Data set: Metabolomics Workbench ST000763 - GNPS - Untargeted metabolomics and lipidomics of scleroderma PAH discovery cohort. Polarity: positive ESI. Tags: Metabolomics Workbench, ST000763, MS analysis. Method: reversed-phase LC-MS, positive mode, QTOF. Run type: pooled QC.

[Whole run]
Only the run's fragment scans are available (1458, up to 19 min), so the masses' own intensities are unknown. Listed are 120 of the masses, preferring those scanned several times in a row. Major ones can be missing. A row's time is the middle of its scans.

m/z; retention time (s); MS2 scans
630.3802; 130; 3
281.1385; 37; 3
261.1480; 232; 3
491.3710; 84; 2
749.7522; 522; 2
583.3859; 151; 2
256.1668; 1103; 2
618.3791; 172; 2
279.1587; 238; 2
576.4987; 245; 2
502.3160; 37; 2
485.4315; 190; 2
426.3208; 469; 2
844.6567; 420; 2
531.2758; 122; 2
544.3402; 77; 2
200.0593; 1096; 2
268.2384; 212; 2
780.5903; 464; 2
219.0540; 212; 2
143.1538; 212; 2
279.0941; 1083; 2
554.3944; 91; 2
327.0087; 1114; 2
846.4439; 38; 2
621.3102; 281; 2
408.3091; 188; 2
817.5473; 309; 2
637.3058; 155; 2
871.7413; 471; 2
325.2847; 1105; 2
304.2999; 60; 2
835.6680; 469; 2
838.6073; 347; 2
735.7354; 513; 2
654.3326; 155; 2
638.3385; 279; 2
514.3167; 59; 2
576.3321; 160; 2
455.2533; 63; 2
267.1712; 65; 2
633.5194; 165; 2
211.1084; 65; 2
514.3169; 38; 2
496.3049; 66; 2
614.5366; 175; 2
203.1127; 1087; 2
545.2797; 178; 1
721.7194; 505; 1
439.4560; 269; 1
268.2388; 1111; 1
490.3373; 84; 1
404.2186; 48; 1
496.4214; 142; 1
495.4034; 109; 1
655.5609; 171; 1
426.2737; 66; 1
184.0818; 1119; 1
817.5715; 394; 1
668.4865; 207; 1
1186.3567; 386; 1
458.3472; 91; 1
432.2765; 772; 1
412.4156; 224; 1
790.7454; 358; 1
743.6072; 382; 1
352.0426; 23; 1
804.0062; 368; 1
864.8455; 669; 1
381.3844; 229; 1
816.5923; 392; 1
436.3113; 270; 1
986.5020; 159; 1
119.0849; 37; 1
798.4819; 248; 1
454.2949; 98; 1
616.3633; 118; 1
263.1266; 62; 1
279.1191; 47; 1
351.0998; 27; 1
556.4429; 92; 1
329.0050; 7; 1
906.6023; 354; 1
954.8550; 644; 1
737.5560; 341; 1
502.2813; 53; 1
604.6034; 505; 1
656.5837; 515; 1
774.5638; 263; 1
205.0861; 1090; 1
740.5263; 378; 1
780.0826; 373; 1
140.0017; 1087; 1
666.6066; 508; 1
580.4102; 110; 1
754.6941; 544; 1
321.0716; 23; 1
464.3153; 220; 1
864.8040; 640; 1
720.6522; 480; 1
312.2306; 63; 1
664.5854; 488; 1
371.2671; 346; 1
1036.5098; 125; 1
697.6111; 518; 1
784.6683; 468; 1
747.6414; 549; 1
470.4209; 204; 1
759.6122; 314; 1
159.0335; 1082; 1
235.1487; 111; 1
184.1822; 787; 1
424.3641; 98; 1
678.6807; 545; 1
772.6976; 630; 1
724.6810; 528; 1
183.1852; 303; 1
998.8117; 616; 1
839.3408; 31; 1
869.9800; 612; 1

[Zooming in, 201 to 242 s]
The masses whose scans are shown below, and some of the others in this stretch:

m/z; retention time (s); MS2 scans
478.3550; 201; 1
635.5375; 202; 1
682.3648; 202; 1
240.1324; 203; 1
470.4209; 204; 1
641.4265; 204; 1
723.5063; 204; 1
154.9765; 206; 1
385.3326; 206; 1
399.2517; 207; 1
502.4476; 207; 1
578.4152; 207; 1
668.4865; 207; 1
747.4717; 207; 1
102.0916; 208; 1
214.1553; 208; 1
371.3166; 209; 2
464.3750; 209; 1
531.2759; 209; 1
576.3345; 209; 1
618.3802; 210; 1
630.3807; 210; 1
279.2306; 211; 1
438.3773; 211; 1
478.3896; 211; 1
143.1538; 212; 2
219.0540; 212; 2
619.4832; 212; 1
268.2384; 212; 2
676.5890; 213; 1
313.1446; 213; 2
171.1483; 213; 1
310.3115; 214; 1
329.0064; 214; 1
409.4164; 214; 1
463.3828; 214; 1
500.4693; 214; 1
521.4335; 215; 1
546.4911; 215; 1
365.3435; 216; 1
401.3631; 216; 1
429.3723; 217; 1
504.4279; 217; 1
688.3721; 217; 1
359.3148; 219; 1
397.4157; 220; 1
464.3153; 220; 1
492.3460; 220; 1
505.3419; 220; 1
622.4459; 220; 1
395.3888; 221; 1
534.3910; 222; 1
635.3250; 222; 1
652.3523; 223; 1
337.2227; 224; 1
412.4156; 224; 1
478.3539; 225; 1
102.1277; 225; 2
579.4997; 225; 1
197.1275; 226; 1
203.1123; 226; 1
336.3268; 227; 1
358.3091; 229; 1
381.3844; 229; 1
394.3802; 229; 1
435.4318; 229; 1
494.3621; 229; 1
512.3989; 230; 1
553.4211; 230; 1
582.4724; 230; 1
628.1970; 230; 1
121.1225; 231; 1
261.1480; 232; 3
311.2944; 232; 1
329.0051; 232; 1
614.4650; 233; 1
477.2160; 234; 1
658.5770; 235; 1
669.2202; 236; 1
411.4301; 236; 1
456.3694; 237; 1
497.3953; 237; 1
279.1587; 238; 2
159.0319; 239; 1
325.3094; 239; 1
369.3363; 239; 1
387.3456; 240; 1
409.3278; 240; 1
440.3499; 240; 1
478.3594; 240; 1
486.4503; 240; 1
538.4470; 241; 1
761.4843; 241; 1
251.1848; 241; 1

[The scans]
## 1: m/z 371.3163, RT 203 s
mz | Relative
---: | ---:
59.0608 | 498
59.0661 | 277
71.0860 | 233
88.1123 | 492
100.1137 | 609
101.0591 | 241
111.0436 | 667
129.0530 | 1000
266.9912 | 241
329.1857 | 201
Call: Fragments with one fitting formula: 88.1123 C5H14N+, 71.0860 C5H11+, 59.0608 C2H7N2+.

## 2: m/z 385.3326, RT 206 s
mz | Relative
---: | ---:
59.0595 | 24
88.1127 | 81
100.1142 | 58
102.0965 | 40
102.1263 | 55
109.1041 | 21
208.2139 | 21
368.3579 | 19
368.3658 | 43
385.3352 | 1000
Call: Best ion formula, uncertain: C23H45O4+. Another ion of the same compound would help confirm this.

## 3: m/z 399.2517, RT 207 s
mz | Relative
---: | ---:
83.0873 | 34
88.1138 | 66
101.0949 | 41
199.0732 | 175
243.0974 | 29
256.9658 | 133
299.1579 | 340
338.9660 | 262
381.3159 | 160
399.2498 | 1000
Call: Composition C18H40O7P+; not identified further. This scan alone may not settle the call.

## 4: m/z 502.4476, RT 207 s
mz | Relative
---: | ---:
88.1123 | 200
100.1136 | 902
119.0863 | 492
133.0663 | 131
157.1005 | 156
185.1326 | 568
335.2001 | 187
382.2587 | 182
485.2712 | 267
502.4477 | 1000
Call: Fragments with one fitting formula: 119.0863 C9H11+, 88.1123 C5H14N+.

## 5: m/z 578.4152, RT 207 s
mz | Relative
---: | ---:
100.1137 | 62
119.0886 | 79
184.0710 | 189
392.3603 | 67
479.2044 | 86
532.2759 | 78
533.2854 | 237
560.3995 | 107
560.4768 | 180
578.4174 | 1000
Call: Best ion formula, uncertain: C30H61NO7P+. This scan alone may not settle the call.

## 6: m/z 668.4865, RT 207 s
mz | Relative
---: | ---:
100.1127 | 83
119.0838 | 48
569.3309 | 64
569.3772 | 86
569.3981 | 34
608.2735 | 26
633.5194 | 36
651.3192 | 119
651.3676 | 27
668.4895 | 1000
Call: Fragments with one fitting formula: 100.1127 C6H14N+.

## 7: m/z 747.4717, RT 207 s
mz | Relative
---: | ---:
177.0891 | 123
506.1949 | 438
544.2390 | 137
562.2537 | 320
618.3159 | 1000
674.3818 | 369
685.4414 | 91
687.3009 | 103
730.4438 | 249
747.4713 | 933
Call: Tentative formulas, best first: C43H63N4O7+ 0.23. Mass differences fit NH3 to 730.4438.

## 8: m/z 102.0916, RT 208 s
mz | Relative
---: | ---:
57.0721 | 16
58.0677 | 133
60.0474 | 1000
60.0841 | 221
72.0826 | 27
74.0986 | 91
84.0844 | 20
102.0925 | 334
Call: Best ion formula, uncertain: C5H12NO+.

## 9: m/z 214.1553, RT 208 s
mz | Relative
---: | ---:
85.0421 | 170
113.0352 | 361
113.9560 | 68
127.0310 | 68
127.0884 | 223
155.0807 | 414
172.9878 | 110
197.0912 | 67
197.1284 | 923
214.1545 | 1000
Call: C10H20N3O2+; most likely C10H19N3O2 as [M+H]+. No structure assigned. This scan alone may not settle the call.
Assigned peaks: 214.1545 = precursor | 197.1284 = C10H17N2O2+ (NH3 lost) | 155.0807 = C7H11N2O2+ (C3H9N lost) | 113.0352 = C4H5N2O2+ (C6H15N lost)

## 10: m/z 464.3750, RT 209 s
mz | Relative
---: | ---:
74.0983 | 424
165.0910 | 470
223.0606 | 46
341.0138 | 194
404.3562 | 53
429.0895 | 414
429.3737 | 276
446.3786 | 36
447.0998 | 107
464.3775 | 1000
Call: Best ion formula, uncertain: C28H50NO4+. This scan alone may not settle the call.

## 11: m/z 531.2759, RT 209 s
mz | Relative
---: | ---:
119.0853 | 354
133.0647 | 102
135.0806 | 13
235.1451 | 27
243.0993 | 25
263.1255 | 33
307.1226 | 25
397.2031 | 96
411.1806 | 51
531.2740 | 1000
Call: Best ion formula, uncertain: C33H39O6+. Another ion of the same compound would help confirm this.
Assigned peaks: 531.2740 = precursor | 411.1806 = C24H27O6+ (C9H12 lost) | 397.2031 = C24H29O5+ (C9H10O lost) | 133.0647 = C9H9O+ | 119.0853 = C9H11+

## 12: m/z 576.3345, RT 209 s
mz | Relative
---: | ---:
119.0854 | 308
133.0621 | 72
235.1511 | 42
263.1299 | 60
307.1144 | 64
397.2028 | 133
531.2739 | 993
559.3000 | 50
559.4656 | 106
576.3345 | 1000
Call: Mass differences fit C2H7N to 531.2739. Fragments with one fitting formula: 119.0854 C9H11+.

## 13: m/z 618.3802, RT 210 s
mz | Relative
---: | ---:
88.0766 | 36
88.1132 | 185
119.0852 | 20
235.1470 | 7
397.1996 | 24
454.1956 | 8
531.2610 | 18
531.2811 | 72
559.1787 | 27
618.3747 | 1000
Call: Fragments with one fitting formula: 88.1132 C5H14N+, 88.0766 C4H10NO+.

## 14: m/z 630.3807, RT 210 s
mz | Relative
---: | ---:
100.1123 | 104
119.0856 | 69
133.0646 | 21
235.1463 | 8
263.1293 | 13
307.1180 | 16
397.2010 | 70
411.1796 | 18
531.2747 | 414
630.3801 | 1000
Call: Tentative formulas, best first: C39H52NO6+ 0.17; C32H57NO9P+ 0.12. Fragments with one fitting formula: 119.0856 C9H11+, 100.1123 C6H14N+.

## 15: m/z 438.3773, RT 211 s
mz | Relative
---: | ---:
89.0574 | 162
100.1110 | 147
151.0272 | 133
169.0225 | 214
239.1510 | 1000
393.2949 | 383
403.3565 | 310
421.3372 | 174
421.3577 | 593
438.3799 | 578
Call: Fragments with one fitting formula: 100.1110 C6H14N+.

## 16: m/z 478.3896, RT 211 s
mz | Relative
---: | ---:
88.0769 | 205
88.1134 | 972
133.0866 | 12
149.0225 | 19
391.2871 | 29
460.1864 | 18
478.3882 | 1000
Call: Best ion formula, uncertain: C29H52NO4+. Class: Steroids and steroid derivatives.
Assigned peaks: 478.3882 = precursor | 88.1134 = C5H14N+ | 88.0769 = C4H10NO+

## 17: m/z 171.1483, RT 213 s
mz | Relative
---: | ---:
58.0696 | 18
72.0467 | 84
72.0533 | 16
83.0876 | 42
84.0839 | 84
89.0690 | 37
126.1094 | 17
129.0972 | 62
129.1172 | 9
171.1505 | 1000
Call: Best ion formula, uncertain: C9H19N2O+. This scan alone may not settle the call.

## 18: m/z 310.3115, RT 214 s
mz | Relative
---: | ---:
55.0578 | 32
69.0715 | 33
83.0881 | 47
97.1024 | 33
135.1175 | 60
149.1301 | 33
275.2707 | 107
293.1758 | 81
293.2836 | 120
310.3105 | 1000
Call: Likely the lipid FA 20:1 amide (C20H39NO, [M+H]+).

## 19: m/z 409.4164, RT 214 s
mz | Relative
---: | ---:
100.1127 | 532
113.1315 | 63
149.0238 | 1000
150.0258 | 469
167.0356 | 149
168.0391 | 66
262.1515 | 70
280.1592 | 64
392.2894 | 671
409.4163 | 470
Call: Fragments with one fitting formula: 113.1315 C8H17+, 100.1127 C6H14N+.

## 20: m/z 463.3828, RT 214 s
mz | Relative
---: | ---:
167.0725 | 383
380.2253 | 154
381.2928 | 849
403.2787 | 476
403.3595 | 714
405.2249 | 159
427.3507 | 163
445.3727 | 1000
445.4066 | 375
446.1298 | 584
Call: Best ion formula, uncertain: C29H51O4+. This scan alone may not settle the call.

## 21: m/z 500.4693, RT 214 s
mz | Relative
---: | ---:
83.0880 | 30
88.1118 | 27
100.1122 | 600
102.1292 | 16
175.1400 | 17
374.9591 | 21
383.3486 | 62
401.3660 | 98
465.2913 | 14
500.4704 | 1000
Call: Tentative formulas, best first: C30H62NO4+ 0.74. Under C30H62NO4+: assigned product ions: 100.1122 C6H14N+, 88.1118 C5H14N+.

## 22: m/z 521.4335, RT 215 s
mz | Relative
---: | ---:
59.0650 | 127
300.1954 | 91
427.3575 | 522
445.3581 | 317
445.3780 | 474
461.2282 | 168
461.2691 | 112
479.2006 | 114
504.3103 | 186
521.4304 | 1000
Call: Best ion formula, uncertain: C31H57N2O4+.
Assigned peaks: 521.4304 = precursor | 445.3780 = C28H49N2O2+ (C3H8O2 lost) | 427.3575 = C29H47O2+

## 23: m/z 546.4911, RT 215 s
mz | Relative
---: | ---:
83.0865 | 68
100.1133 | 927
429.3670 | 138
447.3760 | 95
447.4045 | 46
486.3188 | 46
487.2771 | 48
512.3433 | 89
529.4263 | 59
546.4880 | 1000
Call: Tentative formulas, best first: C35H64NO3+ 0.40. Fragments with one fitting formula: 100.1133 C6H14N+, 83.0865 C6H11+.

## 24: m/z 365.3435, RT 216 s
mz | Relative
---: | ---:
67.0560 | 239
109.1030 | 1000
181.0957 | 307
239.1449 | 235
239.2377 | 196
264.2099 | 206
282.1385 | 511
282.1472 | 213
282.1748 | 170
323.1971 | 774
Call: Best ion formula, uncertain: C24H45O2+.

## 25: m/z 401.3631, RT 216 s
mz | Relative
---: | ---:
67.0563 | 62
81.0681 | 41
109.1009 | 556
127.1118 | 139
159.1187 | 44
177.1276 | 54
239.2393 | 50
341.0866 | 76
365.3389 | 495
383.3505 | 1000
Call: Best ion formula, uncertain: C24H49O4+. Another ion of the same compound would help confirm this.
Assigned peaks: 383.3505 = C24H47O3+ (H2O lost) | 177.1276 = C12H17O+ | 127.1118 = C8H15O+ | 109.1009 = C8H13+

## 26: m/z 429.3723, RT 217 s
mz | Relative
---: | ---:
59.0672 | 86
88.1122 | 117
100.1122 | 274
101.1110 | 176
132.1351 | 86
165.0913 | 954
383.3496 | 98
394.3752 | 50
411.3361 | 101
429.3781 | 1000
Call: Best ion formula, uncertain: C29H49O2+. This scan alone may not settle the call.
Assigned peaks: 429.3781 = precursor | 165.0913 = C10H13O2+

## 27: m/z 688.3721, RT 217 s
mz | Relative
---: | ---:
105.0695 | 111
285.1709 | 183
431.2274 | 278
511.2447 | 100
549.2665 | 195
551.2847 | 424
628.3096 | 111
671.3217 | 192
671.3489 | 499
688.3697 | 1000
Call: Not annotated.

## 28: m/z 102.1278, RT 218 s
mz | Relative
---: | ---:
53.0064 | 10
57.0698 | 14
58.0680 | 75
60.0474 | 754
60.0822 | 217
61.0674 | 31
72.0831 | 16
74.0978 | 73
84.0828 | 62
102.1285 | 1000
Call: Best ion formula, uncertain: C6H16N+.

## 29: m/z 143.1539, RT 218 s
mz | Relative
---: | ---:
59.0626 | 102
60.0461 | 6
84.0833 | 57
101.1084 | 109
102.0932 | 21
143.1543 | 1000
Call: C8H19N2+; most likely C8H18N2 as [M+H]+. No structure assigned.

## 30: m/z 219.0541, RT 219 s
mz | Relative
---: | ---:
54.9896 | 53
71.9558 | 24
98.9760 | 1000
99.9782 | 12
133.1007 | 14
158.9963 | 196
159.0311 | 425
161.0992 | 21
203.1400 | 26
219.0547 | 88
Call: Reads as metal adduct ion.

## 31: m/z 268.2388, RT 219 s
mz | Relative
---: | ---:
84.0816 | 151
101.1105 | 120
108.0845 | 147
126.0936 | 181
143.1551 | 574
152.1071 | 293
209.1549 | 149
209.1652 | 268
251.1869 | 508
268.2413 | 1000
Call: Mass differences fit C3H9N to 209.1652. Fragments with one fitting formula: 143.1551 C8H19N2+, 84.0816 C5H10N+. Often a marker: 84.0816 (lysine or pipecolate immonium); isomers are possible.

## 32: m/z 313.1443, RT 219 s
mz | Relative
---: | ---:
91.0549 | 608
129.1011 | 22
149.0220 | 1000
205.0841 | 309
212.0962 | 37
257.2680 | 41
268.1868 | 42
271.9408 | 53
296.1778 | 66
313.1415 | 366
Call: Composition C19H21O4+; not identified further. This scan alone may not settle the call.

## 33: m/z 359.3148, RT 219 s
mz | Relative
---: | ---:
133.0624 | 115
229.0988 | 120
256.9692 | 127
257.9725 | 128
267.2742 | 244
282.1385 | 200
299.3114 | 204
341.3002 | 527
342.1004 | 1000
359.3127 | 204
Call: Composition C21H43O4+; not identified further. This scan alone may not settle the call.

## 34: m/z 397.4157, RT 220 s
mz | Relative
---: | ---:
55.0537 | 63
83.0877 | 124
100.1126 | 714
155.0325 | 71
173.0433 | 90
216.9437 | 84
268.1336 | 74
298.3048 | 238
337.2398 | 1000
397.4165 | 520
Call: Fragments with one fitting formula: 100.1126 C6H14N+, 55.0537 C4H7+.

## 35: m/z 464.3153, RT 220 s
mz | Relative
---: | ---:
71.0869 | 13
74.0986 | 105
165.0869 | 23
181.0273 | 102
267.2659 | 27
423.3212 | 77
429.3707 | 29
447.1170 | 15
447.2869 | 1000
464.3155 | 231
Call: Tentative formulas, best first: C25H42N3O5+ 0.14. Mass differences fit NH3 to 447.2869.

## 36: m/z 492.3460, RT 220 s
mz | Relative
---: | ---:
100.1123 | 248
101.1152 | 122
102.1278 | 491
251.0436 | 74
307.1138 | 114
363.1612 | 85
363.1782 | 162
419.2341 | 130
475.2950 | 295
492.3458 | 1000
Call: Fragments with one fitting formula: 102.1278 C6H16N+, 100.1123 C6H14N+.

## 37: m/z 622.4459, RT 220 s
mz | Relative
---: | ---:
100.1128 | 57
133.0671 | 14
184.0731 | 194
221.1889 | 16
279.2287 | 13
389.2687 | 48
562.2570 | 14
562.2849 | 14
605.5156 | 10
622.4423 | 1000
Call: [M+H]+ of PC 24:0, C32H64NO8P (rule-based lipid annotation).
Assigned peaks: 622.4423 = precursor | 221.1889 = C15H25O+ | 184.0731 = C5H15NO4P+ | 100.1128 = C6H14N+

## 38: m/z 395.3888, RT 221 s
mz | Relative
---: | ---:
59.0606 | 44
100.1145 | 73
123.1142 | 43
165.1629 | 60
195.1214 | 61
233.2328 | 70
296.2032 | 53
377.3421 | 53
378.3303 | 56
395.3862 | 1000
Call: Fragments with one fitting formula: 59.0606 C2H7N2+.

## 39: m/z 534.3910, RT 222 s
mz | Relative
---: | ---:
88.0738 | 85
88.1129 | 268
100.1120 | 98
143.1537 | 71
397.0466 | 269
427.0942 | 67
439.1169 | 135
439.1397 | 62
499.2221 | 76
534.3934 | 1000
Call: Fragments with one fitting formula: 143.1537 C8H19N2+, 100.1120 C6H14N+, 88.1129 C5H14N+.

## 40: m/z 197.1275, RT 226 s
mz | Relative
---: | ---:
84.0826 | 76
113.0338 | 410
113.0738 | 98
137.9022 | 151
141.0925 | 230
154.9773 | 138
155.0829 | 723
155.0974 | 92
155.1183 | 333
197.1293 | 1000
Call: Best ion formula, uncertain: C10H17N2O2+. This scan alone may not settle the call.
Chance of each structure for C10H16N2O2 [M+H]+: 1,3-dipropylpyrimidine-2,4-dione, CCCn1ccc(=O)n(CCC)c1=O: 10% | not listed: 90%
Assigned peaks: 197.1293 = precursor | 155.1183 = C8H15N2O+ (C2H2O lost) | 155.0829 = C7H11N2O2+ (C3H6 lost) | 141.0925 = C8H13O2+ (C2H4N2 lost) | 113.0338 = C4H5N2O2+ (C6H12 lost)

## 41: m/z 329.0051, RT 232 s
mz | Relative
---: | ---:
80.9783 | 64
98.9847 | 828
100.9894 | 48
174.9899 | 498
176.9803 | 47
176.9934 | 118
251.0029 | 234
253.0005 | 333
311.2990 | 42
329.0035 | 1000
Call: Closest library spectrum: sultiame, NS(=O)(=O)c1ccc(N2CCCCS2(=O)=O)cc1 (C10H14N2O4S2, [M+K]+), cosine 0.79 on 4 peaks; too weak to name it.

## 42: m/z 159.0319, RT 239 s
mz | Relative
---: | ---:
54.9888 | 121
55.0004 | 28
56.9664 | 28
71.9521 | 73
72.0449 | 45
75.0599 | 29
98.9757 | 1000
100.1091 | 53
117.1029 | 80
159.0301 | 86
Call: Reads as inorganic or metal-containing ion.

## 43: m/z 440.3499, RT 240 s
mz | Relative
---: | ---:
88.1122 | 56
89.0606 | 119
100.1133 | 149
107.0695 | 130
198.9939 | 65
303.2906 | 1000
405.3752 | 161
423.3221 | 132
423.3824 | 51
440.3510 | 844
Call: C24H46N3O4+ fits the precursor's mass; [M+H]+ of C24H45N3O4. Structure not assigned.
Assigned peaks: 440.3510 = precursor | 423.3221 = C24H43N2O4+ (NH3 lost) | 303.2906 = C18H39O3+ (C6H7N3O lost) | 107.0695 = C4H11O3+ | 100.1133 = C6H14N+ | 88.1122 = C5H14N+

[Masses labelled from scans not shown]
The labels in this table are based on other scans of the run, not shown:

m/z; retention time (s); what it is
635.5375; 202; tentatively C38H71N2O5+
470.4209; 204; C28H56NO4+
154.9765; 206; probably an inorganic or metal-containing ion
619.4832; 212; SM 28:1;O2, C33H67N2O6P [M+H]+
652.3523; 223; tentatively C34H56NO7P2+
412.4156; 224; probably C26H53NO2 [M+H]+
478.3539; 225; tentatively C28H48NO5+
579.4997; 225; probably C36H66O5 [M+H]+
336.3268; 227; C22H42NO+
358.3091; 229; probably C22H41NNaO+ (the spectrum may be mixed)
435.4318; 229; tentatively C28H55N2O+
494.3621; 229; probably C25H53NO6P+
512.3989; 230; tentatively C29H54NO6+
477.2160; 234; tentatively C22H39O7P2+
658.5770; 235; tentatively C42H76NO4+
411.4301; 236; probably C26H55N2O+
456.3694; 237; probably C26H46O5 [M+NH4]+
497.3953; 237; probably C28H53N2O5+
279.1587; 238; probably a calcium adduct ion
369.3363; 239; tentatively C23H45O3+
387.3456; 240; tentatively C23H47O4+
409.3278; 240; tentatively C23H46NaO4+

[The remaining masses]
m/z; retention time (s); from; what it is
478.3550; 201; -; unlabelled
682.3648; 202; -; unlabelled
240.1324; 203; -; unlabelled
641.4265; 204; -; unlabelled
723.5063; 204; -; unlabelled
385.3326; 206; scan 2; tentatively C23H45O4+
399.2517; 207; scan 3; probably C18H40O7P+
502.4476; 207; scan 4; unlabelled
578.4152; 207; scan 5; tentatively C30H61NO7P+
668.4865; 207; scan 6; unlabelled
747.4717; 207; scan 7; unlabelled
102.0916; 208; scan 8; tentatively C5H12NO+
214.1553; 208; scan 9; probably C10H19N3O2 [M+H]+
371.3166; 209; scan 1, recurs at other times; unlabelled (perhaps background, or a peak's tail)
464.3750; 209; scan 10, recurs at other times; tentatively C28H50NO4+ (perhaps background, or a peak's tail)
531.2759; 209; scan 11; tentatively C33H39O6+
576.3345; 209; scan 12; unlabelled
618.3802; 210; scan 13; unlabelled
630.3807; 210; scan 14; unlabelled
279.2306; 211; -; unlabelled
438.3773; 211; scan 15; unlabelled
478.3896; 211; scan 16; tentatively C29H52NO4+
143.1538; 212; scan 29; probably C8H18N2 [M+H]+
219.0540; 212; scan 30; probably a metal adduct ion
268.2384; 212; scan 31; unlabelled
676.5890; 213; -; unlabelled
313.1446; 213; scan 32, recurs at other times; probably C19H21O4+ (perhaps background, or a peak's tail)
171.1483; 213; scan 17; tentatively C9H19N2O+
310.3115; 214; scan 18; likely FA 20:1 amide, C20H39NO [M+H]+, usually a lab contaminant
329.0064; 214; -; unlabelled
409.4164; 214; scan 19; unlabelled
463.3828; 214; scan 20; tentatively C29H51O4+
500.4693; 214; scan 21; unlabelled
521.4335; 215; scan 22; tentatively C31H57N2O4+
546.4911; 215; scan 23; unlabelled
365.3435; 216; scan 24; tentatively C24H45O2+
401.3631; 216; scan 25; tentatively C24H49O4+
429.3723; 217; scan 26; tentatively C29H49O2+
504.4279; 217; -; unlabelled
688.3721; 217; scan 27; unlabelled
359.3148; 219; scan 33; probably C21H43O4+
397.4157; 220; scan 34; unlabelled
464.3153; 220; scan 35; unlabelled
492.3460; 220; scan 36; unlabelled
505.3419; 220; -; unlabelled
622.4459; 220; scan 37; PC 24:0, C32H64NO8P [M+H]+
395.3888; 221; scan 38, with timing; probably [M+H-NH3]+ of the molecule that gives 412.4156 (C26H53NO2)
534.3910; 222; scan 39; unlabelled
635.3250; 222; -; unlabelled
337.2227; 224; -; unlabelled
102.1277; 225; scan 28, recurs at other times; tentatively C6H16N+ (perhaps background, or a peak's tail)
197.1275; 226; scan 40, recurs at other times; tentatively C10H17N2O2+ (perhaps background, or a peak's tail)
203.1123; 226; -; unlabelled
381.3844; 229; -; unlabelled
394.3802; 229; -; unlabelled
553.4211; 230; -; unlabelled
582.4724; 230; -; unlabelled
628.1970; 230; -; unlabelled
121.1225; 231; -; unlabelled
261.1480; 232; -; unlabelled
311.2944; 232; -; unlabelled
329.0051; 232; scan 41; unlabelled
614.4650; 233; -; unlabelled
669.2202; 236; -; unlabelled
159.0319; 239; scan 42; probably an inorganic or metal-containing ion
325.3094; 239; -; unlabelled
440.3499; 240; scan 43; probably C24H45N3O4 [M+H]+
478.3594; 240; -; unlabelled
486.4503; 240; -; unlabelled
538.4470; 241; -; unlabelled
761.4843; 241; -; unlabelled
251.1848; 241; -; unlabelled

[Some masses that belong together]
- At 224 s, 2 masses probably come from one molecule, C26H53NO2: 412.4156 [M+H]+ and 395.3888 [M+H-NH3]+.